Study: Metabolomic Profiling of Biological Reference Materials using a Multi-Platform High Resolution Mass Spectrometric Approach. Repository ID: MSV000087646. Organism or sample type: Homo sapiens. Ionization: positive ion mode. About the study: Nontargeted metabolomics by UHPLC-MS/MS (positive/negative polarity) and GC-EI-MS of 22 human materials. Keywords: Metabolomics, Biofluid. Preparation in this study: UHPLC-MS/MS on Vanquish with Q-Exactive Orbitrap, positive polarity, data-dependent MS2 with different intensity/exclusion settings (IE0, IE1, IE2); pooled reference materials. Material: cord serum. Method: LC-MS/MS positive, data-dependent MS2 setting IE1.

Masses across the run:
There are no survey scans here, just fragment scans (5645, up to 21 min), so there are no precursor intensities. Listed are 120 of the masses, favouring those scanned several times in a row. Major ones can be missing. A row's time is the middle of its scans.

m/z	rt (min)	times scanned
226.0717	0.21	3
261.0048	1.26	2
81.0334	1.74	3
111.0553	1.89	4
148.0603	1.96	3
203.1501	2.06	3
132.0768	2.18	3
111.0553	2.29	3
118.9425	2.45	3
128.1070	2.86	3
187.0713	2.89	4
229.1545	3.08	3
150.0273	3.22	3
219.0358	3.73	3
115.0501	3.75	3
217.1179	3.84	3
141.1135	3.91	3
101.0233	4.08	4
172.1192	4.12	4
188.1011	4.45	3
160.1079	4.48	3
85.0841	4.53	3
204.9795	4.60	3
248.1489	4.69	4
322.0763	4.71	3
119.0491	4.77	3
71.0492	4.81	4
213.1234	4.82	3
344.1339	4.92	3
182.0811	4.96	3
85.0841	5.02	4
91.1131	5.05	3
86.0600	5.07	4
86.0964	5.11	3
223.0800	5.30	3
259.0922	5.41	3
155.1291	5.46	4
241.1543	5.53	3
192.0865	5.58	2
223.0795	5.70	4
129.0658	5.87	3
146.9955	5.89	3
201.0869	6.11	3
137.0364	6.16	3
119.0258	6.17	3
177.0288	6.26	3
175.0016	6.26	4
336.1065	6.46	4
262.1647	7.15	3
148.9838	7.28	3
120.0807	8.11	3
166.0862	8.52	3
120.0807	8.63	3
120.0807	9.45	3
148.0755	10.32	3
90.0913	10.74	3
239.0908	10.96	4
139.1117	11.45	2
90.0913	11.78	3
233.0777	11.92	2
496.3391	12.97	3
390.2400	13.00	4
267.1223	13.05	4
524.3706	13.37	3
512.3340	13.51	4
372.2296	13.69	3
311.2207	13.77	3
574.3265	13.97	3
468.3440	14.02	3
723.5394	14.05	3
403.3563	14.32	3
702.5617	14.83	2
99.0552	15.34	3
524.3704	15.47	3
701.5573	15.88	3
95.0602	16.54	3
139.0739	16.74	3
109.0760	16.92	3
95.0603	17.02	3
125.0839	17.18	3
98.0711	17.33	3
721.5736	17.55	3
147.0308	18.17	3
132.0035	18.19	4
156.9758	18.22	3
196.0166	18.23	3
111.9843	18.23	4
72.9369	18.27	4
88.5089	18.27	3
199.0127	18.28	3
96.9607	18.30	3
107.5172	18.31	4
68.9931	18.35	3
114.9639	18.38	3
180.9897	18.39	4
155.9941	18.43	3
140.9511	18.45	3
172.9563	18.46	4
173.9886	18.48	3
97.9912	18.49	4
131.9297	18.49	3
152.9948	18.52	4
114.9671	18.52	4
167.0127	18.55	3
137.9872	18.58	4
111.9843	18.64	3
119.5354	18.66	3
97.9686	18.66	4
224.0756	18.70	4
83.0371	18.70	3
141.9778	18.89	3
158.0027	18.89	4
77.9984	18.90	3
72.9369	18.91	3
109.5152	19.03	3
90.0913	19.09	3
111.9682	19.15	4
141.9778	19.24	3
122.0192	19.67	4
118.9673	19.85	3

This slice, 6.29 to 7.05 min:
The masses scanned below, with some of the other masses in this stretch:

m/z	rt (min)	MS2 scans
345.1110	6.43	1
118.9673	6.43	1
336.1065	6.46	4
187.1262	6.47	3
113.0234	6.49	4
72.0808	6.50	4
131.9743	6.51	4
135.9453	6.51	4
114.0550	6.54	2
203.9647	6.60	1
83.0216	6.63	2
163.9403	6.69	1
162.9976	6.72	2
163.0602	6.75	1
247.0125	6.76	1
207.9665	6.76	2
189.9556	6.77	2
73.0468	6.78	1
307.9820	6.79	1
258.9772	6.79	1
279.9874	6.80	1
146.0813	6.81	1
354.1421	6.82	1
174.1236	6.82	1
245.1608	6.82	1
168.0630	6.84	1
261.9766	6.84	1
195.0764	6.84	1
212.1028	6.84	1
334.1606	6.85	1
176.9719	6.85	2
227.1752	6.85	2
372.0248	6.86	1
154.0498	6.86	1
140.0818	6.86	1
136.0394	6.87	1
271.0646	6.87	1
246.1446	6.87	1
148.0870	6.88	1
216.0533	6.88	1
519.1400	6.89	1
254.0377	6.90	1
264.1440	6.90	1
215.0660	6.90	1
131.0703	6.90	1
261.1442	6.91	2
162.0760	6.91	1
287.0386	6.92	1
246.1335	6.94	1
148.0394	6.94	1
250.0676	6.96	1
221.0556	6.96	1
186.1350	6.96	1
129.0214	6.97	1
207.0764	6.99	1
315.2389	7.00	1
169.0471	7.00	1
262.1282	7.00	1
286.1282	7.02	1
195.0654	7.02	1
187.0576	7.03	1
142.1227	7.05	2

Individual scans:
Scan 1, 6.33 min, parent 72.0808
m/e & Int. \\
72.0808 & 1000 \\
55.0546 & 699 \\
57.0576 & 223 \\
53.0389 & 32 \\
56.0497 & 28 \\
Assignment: Ion formula C4H10N+; adduct and structure open. Estimated probability 1.00.
Peaks: 55.0546: C4H7+ loss of NH3; 72.0808: precursor

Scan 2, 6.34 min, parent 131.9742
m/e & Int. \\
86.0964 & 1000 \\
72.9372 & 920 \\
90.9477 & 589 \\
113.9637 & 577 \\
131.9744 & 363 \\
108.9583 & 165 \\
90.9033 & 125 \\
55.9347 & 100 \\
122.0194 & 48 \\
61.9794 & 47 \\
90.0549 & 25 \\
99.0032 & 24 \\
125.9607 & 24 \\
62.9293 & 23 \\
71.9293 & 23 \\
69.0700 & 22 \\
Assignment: Likely iron adduct ion: FeC2H6NO2+. Estimated probability 0.97.

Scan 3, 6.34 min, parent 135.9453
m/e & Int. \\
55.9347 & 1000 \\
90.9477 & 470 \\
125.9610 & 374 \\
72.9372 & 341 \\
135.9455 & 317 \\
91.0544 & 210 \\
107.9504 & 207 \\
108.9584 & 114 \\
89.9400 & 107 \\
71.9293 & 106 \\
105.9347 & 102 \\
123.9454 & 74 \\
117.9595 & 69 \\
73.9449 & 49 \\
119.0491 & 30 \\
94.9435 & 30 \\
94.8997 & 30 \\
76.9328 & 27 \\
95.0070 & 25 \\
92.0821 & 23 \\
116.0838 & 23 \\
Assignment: Likely inorganic or metal-containing ion. Estimated probability 0.80.

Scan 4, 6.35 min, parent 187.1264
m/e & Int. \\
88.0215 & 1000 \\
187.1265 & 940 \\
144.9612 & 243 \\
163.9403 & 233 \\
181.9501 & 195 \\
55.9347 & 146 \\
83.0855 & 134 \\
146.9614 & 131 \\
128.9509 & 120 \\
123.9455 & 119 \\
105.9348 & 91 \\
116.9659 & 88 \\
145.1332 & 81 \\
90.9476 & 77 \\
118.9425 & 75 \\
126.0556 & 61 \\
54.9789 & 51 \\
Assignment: Ion formula C9H19N2S+; adduct and structure open. A better scan would help confirm this.

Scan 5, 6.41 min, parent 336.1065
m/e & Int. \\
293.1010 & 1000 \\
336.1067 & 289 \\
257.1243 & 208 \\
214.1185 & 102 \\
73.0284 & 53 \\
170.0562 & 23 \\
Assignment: Ion formula probably C14H19NNaO7+. This ion alone may not settle the call.

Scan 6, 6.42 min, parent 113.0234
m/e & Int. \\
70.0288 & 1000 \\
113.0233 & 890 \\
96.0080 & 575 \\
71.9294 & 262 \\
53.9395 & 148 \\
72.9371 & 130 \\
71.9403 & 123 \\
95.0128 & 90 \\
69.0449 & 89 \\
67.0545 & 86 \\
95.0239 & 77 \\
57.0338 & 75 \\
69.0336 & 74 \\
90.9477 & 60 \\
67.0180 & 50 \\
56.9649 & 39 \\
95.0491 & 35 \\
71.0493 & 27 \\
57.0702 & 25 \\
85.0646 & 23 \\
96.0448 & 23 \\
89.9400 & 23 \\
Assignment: Ion C5H5O3+, likely [M+H]+ of C5H4O3; structure open.

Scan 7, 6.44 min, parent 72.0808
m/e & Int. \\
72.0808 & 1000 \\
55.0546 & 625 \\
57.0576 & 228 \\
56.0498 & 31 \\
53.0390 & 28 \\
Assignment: Ion C4H10N+, likely [M+H]+ of C4H9N; structure open. Estimated probability 0.92.
Structure candidates, most likely first: Pyrrolidine, C1CCNC1 as [M+H]+, p=0.19; 1-amino-2-methylpropan-2-ol, CC(C)(O)CN as [M+H-H2O]+, p=0.05; something else, p=0.76
Peaks: 55.0546: C4H7+ loss of NH3; 56.0498: C3H6N+ loss of CH4; 72.0808: precursor

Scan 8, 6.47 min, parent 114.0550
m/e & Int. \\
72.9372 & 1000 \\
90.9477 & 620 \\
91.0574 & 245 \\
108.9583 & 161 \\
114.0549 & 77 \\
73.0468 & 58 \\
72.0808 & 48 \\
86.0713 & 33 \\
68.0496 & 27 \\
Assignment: Ion formula probably C5H8NO2+. May be an in-source fragment. Much of the strong signal is not assigned to this ion.

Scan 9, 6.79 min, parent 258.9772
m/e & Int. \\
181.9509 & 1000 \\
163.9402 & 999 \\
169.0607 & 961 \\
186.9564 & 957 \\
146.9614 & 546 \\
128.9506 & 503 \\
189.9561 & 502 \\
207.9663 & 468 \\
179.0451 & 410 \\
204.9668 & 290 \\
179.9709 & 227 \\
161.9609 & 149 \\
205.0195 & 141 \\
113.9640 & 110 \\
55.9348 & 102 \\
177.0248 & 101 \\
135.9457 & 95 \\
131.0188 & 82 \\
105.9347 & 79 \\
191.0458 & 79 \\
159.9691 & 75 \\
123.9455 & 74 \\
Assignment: Likely inorganic or metal-containing ion. Estimated probability 0.80.

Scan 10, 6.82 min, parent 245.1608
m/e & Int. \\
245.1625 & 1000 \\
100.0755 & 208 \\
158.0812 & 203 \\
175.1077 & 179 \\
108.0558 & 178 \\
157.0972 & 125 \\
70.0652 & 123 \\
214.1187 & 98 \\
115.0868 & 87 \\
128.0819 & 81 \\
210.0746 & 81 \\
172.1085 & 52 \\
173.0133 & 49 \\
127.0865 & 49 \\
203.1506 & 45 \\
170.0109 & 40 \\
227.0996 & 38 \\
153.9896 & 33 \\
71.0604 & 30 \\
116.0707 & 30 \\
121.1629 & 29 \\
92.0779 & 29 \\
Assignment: Tentative formulas, best first: C10H21N4O3+ 0.41. Neutral losses: CH5N to 214.1187, C2H2O to 203.1506. By mass alone: 158.0812 C7H12NO3+, 157.0972 C7H13N2O2+, 128.0819 C5H10N3O+, 127.0865 C6H11N2O+, 116.0707 C5H10NO2+, 115.0868 C5H11N2O+, 100.0755 C5H10NO+, 71.0604 C3H7N2+, 70.0652 C4H8N+. Often a marker: 70.0652 (proline immonium); isomers are possible.

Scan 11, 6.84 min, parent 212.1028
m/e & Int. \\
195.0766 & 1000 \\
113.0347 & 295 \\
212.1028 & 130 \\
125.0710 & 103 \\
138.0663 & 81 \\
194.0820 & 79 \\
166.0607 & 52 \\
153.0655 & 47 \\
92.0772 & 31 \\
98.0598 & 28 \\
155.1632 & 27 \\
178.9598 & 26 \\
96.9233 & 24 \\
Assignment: Ion C9H14N3O3+, likely [M+H]+ of C9H13N3O3; structure open. Estimated probability 0.85.
Peaks: 113.0347: C4H5N2O2+ loss of C5H9NO; 125.0710: C6H9N2O+ loss of C3H5NO2; 138.0663: C6H8N3O+ loss of C3H6O2; 153.0655: C7H9N2O2+ loss of C2H5NO; 166.0607: C7H8N3O2+ loss of C2H6O; 195.0766: C9H11N2O3+ loss of NH3; 212.1028: precursor

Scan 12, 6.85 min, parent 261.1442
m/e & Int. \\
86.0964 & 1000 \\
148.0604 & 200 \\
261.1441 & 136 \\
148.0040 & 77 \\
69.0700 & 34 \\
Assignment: Level 3: C11H20N2O5 | [M+H]+ | Leu-Glu or isomer | CC(C)CC(N)C(=O)NC(CCC(=O)O)C(=O)O Alternative with the same formula: Isoleucylglutamate (CCC(C)C(N)C(=O)NC(CCC(=O)O)C(=O)O). Class: Carboxylic acids and derivatives.
Peaks: 69.0700: C5H9+; 86.0964: C5H12N+; 148.0604: C5H10NO4+; 261.1441: precursor

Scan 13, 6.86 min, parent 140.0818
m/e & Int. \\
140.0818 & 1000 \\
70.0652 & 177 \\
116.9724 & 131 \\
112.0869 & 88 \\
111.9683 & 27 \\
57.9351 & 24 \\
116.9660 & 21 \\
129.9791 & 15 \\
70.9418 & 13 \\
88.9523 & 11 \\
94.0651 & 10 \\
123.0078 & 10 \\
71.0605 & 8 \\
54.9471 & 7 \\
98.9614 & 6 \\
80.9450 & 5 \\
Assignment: Ion C6H10N3O+, likely [M+H]+ of C6H9N3O; structure open. Estimated probability 0.84.
Peaks: 70.0652: C4H8N+ loss of C2H2N2O; 71.0605: C3H7N2+ loss of C3H3NO; 112.0869: C5H10N3+ loss of CO; 140.0818: precursor

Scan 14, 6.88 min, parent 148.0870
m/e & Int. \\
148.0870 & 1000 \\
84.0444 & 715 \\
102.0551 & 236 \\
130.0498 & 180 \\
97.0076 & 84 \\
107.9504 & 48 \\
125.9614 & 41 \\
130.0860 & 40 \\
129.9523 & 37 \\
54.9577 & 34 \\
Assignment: Unknown.

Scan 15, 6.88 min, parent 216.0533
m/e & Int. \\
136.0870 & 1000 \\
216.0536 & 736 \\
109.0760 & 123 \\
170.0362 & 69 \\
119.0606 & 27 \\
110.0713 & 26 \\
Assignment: Tentative formulas, best first: C8H11ClN3O2+ 0.52. If right, neutral C8H10ClN3O2, [M+H]+. Under C8H11ClN3O2+: assigned ions: 136.0870 C7H10N3+, 109.0760 C6H9N2+.

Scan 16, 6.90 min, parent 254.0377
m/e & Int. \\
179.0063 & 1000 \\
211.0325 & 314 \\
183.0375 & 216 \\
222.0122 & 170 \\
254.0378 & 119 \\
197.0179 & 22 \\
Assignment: Neutral losses: CH4O to 222.0122, HNCO to 211.0325, C2H5NO2 to 179.0063.

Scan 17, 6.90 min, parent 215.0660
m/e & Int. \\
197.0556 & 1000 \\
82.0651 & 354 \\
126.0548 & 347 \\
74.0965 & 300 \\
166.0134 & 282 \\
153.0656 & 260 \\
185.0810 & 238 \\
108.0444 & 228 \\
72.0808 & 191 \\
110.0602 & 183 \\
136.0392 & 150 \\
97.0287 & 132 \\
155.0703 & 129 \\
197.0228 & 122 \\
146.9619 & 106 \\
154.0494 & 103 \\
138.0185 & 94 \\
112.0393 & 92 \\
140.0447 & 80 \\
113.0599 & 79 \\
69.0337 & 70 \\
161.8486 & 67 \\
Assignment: Ion C8H11N2O5+, likely [M+H]+ of C8H10N2O5; structure open. Estimated probability 0.84.
Peaks: 69.0337: C4H5O+; 82.0651: C5H8N+; 97.0287: C5H5O2+; 108.0444: C6H6NO+; 110.0602: C6H8NO+; 112.0393: C5H6NO2+; 113.0599: C6H9O2+; 126.0548: C6H8NO2+ loss of C2H3NO3; 136.0392: C7H6NO2+ loss of CH5NO3; 138.0185: C6H4NO3+ loss of C2H7NO2; 153.0656: C7H9N2O2+ loss of CH2O3; 154.0494: C7H8NO3+ loss of CH3NO2; 166.0134: C7H4NO4+; 197.0556: C8H9N2O4+ loss of H2O

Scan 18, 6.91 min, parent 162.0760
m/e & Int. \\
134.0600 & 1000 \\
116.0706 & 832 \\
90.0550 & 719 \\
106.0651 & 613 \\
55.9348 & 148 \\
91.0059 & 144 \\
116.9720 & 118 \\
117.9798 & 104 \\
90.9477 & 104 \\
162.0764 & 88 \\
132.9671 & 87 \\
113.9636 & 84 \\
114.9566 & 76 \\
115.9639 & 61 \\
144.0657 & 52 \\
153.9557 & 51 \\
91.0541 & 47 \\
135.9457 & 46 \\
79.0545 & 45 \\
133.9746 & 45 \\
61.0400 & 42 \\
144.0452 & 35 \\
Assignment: Ion formula C6H12NO4+; adduct and structure open.

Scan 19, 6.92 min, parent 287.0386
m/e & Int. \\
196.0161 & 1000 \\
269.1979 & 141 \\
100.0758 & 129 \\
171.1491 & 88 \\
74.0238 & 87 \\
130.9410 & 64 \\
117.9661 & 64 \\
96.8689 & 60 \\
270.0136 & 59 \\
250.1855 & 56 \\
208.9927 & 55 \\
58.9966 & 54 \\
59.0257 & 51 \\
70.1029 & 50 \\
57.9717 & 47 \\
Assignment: By mass alone: 74.0238 C2H4NO2+.

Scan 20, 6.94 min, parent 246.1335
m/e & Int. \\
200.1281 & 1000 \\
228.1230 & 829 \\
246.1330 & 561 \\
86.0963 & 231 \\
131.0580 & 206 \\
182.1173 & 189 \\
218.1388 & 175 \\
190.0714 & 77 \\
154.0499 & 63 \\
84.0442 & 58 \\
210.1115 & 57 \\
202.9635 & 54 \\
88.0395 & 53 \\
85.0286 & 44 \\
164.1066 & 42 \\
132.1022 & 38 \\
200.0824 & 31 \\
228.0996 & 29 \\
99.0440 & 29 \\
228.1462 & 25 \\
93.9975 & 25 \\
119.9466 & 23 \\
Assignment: Ion formula C11H20NO5+; adduct and structure open. Estimated probability 1.00. Class: Carboxylic acids and derivatives.
Peaks: 84.0442: C4H6NO+; 85.0286: C4H5O2+; 86.0963: C5H12N+; 88.0395: C3H6NO2+; 164.1066: C10H14NO+; 182.1173: C10H16NO2+ loss of CH2O2 + H2O; 190.0714: C7H12NO5+ loss of C4H8; 200.1281: C10H18NO3+ loss of CH2O2; 210.1115: C11H16NO3+ loss of 2 H2O; 218.1388: C10H20NO4+ loss of CO; 228.1230: C11H18NO4+ loss of H2O; 246.1330: precursor

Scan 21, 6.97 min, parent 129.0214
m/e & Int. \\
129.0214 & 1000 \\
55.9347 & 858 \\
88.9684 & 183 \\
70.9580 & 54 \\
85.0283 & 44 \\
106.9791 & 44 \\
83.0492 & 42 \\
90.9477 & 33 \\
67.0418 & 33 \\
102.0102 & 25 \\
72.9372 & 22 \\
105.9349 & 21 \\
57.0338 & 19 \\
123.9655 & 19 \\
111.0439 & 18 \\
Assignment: Likely inorganic or metal-containing ion. Estimated probability 0.80.

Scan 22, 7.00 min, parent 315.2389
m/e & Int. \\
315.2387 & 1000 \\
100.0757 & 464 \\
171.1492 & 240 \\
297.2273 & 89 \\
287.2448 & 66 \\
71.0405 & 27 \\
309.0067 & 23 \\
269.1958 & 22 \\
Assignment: Ion formula probably C15H31N4O3+. Estimated probability 0.68.
Peaks: 100.0757: C5H10NO+; 171.1492: C9H19N2O+; 287.2448: C14H31N4O2+ loss of CO; 297.2273: C15H29N4O2+ loss of H2O; 315.2387: precursor

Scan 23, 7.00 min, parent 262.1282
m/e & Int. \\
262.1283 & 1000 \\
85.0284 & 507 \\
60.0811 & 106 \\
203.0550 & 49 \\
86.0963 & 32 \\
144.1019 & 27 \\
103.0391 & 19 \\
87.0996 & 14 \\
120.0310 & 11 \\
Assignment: Lipid: CAR 4:1;O2 (C11H19NO6, [M+H]+). The places of the oxygens and of any double bond are not determined.
Peaks: 60.0811: C3H10N+; 85.0284: C4H5O2+; 86.0963: C5H12N+; 144.1019: C7H14NO2+; 203.0550: C8H11O6+ loss of C3H9N; 262.1283: precursor

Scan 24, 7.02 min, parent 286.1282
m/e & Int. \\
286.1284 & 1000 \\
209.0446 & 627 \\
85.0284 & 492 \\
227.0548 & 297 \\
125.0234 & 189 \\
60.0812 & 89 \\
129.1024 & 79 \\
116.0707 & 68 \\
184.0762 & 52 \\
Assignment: Ion formula C13H20NO6+; adduct and structure open. Estimated probability 0.99.
Peaks: 60.0812: C3H10N+; 85.0284: C4H5O2+; 116.0707: C5H10NO2+; 125.0234: C6H5O3+; 184.0762: C12H10NO+; 209.0446: C10H9O5+; 227.0548: C10H11O6+ loss of C3H9N; 286.1284: precursor

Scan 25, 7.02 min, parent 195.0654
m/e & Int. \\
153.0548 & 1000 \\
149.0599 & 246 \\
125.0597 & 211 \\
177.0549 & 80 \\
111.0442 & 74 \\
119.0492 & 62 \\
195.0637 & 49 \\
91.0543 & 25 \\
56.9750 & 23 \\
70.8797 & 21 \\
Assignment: Ion formula C10H11O4+; adduct and structure open. Estimated probability 1.00.
Peaks: 111.0442: C6H7O2+ loss of C4H4O2; 119.0492: C8H7O+ loss of C2H4O3; 125.0597: C7H9O2+ loss of C3H2O2; 149.0599: C9H9O2+ loss of CH2O2; 153.0548: C8H9O3+ loss of C2H2O; 177.0549: C10H9O3+ loss of H2O; 195.0637: precursor

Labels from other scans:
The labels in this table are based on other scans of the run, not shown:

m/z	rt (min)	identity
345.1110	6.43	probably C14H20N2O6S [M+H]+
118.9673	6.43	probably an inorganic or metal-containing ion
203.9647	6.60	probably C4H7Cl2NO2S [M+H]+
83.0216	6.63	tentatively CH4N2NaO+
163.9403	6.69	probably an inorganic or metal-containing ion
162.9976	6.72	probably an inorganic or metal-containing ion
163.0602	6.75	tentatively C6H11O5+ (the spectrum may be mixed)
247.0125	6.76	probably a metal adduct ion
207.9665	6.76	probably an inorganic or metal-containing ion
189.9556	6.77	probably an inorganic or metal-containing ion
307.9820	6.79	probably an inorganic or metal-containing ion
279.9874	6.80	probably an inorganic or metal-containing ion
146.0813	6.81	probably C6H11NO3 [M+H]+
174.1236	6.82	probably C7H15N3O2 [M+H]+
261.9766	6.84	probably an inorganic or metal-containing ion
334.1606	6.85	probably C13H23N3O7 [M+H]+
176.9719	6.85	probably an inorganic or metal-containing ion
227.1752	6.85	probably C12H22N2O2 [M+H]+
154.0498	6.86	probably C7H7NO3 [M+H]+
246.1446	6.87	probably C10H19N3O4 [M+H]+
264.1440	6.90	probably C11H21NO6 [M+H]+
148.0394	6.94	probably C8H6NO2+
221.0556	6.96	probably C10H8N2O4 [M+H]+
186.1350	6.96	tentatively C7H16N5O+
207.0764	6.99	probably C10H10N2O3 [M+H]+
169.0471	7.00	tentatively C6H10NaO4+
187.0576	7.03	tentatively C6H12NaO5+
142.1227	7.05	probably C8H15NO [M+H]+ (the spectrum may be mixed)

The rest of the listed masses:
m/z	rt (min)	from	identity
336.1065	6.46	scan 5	tentatively C14H19NNaO7+
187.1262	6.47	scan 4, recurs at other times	probably C9H19N2S+ (perhaps background, or a peak's tail)
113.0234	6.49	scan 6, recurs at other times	probably C5H4O3 [M+H]+ (perhaps background, or a peak's tail)
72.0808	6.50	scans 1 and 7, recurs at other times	probably C4H9N [M+H]+ (perhaps background, or a peak's tail)
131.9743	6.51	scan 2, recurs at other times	probably an iron adduct ion (perhaps background, or a peak's tail)
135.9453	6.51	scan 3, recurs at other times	probably an inorganic or metal-containing ion (perhaps background, or a peak's tail)
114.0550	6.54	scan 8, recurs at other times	tentatively C5H8NO2+ (the spectrum may be mixed) (perhaps background, or a peak's tail)
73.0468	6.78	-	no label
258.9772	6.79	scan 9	probably an inorganic or metal-containing ion
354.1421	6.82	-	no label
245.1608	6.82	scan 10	no label
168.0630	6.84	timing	probably [M+Na]+ of the molecule that gives 146.0813 (C6H11NO3)
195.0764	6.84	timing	probably [M+H-NH3]+ of the molecule that gives 212.1028 (C9H13N3O3)
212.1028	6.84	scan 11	probably C9H13N3O3 [M+H]+
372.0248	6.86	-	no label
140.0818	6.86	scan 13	probably C6H9N3O [M+H]+
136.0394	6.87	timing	probably [M+H-H2O]+ of the molecule that gives 154.0498 (C7H7NO3)
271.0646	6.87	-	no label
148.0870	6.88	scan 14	no label
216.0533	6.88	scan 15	no label
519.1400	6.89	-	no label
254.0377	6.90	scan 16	no label
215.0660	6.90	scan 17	probably C8H10N2O5 [M+H]+
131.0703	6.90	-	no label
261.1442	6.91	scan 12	tentatively Leu-Glu or an isomer, C11H20N2O5 [M+H]+
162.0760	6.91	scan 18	probably C6H12NO4+
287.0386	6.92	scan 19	no label
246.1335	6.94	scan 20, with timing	probably [M+H-H2O]+ of the molecule that gives 264.1440 (C11H21NO6)
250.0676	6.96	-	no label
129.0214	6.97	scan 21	probably an inorganic or metal-containing ion
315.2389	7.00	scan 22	tentatively C15H31N4O3+
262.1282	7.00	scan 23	CAR 4:1;O2, C11H19NO6 [M+H]+
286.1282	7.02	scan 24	C13H20NO6+
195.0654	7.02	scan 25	C10H11O4+

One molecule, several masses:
- At 6.81 min, 2 masses probably come from one molecule, C6H11NO3: 146.0813 [M+H]+ and 168.0630 [M+Na]+.
- At 6.84 min, 2 masses probably come from one molecule, C9H13N3O3: 212.1028 [M+H]+ and 195.0764 [M+H-NH3]+.
- At 6.86 min, 2 masses probably come from one molecule, C7H7NO3: 154.0498 [M+H]+ and 136.0394 [M+H-H2O]+.
- At 6.90 min, 2 masses probably come from one molecule, C11H21NO6: 264.1440 [M+H]+ and 246.1335 [M+H-H2O]+.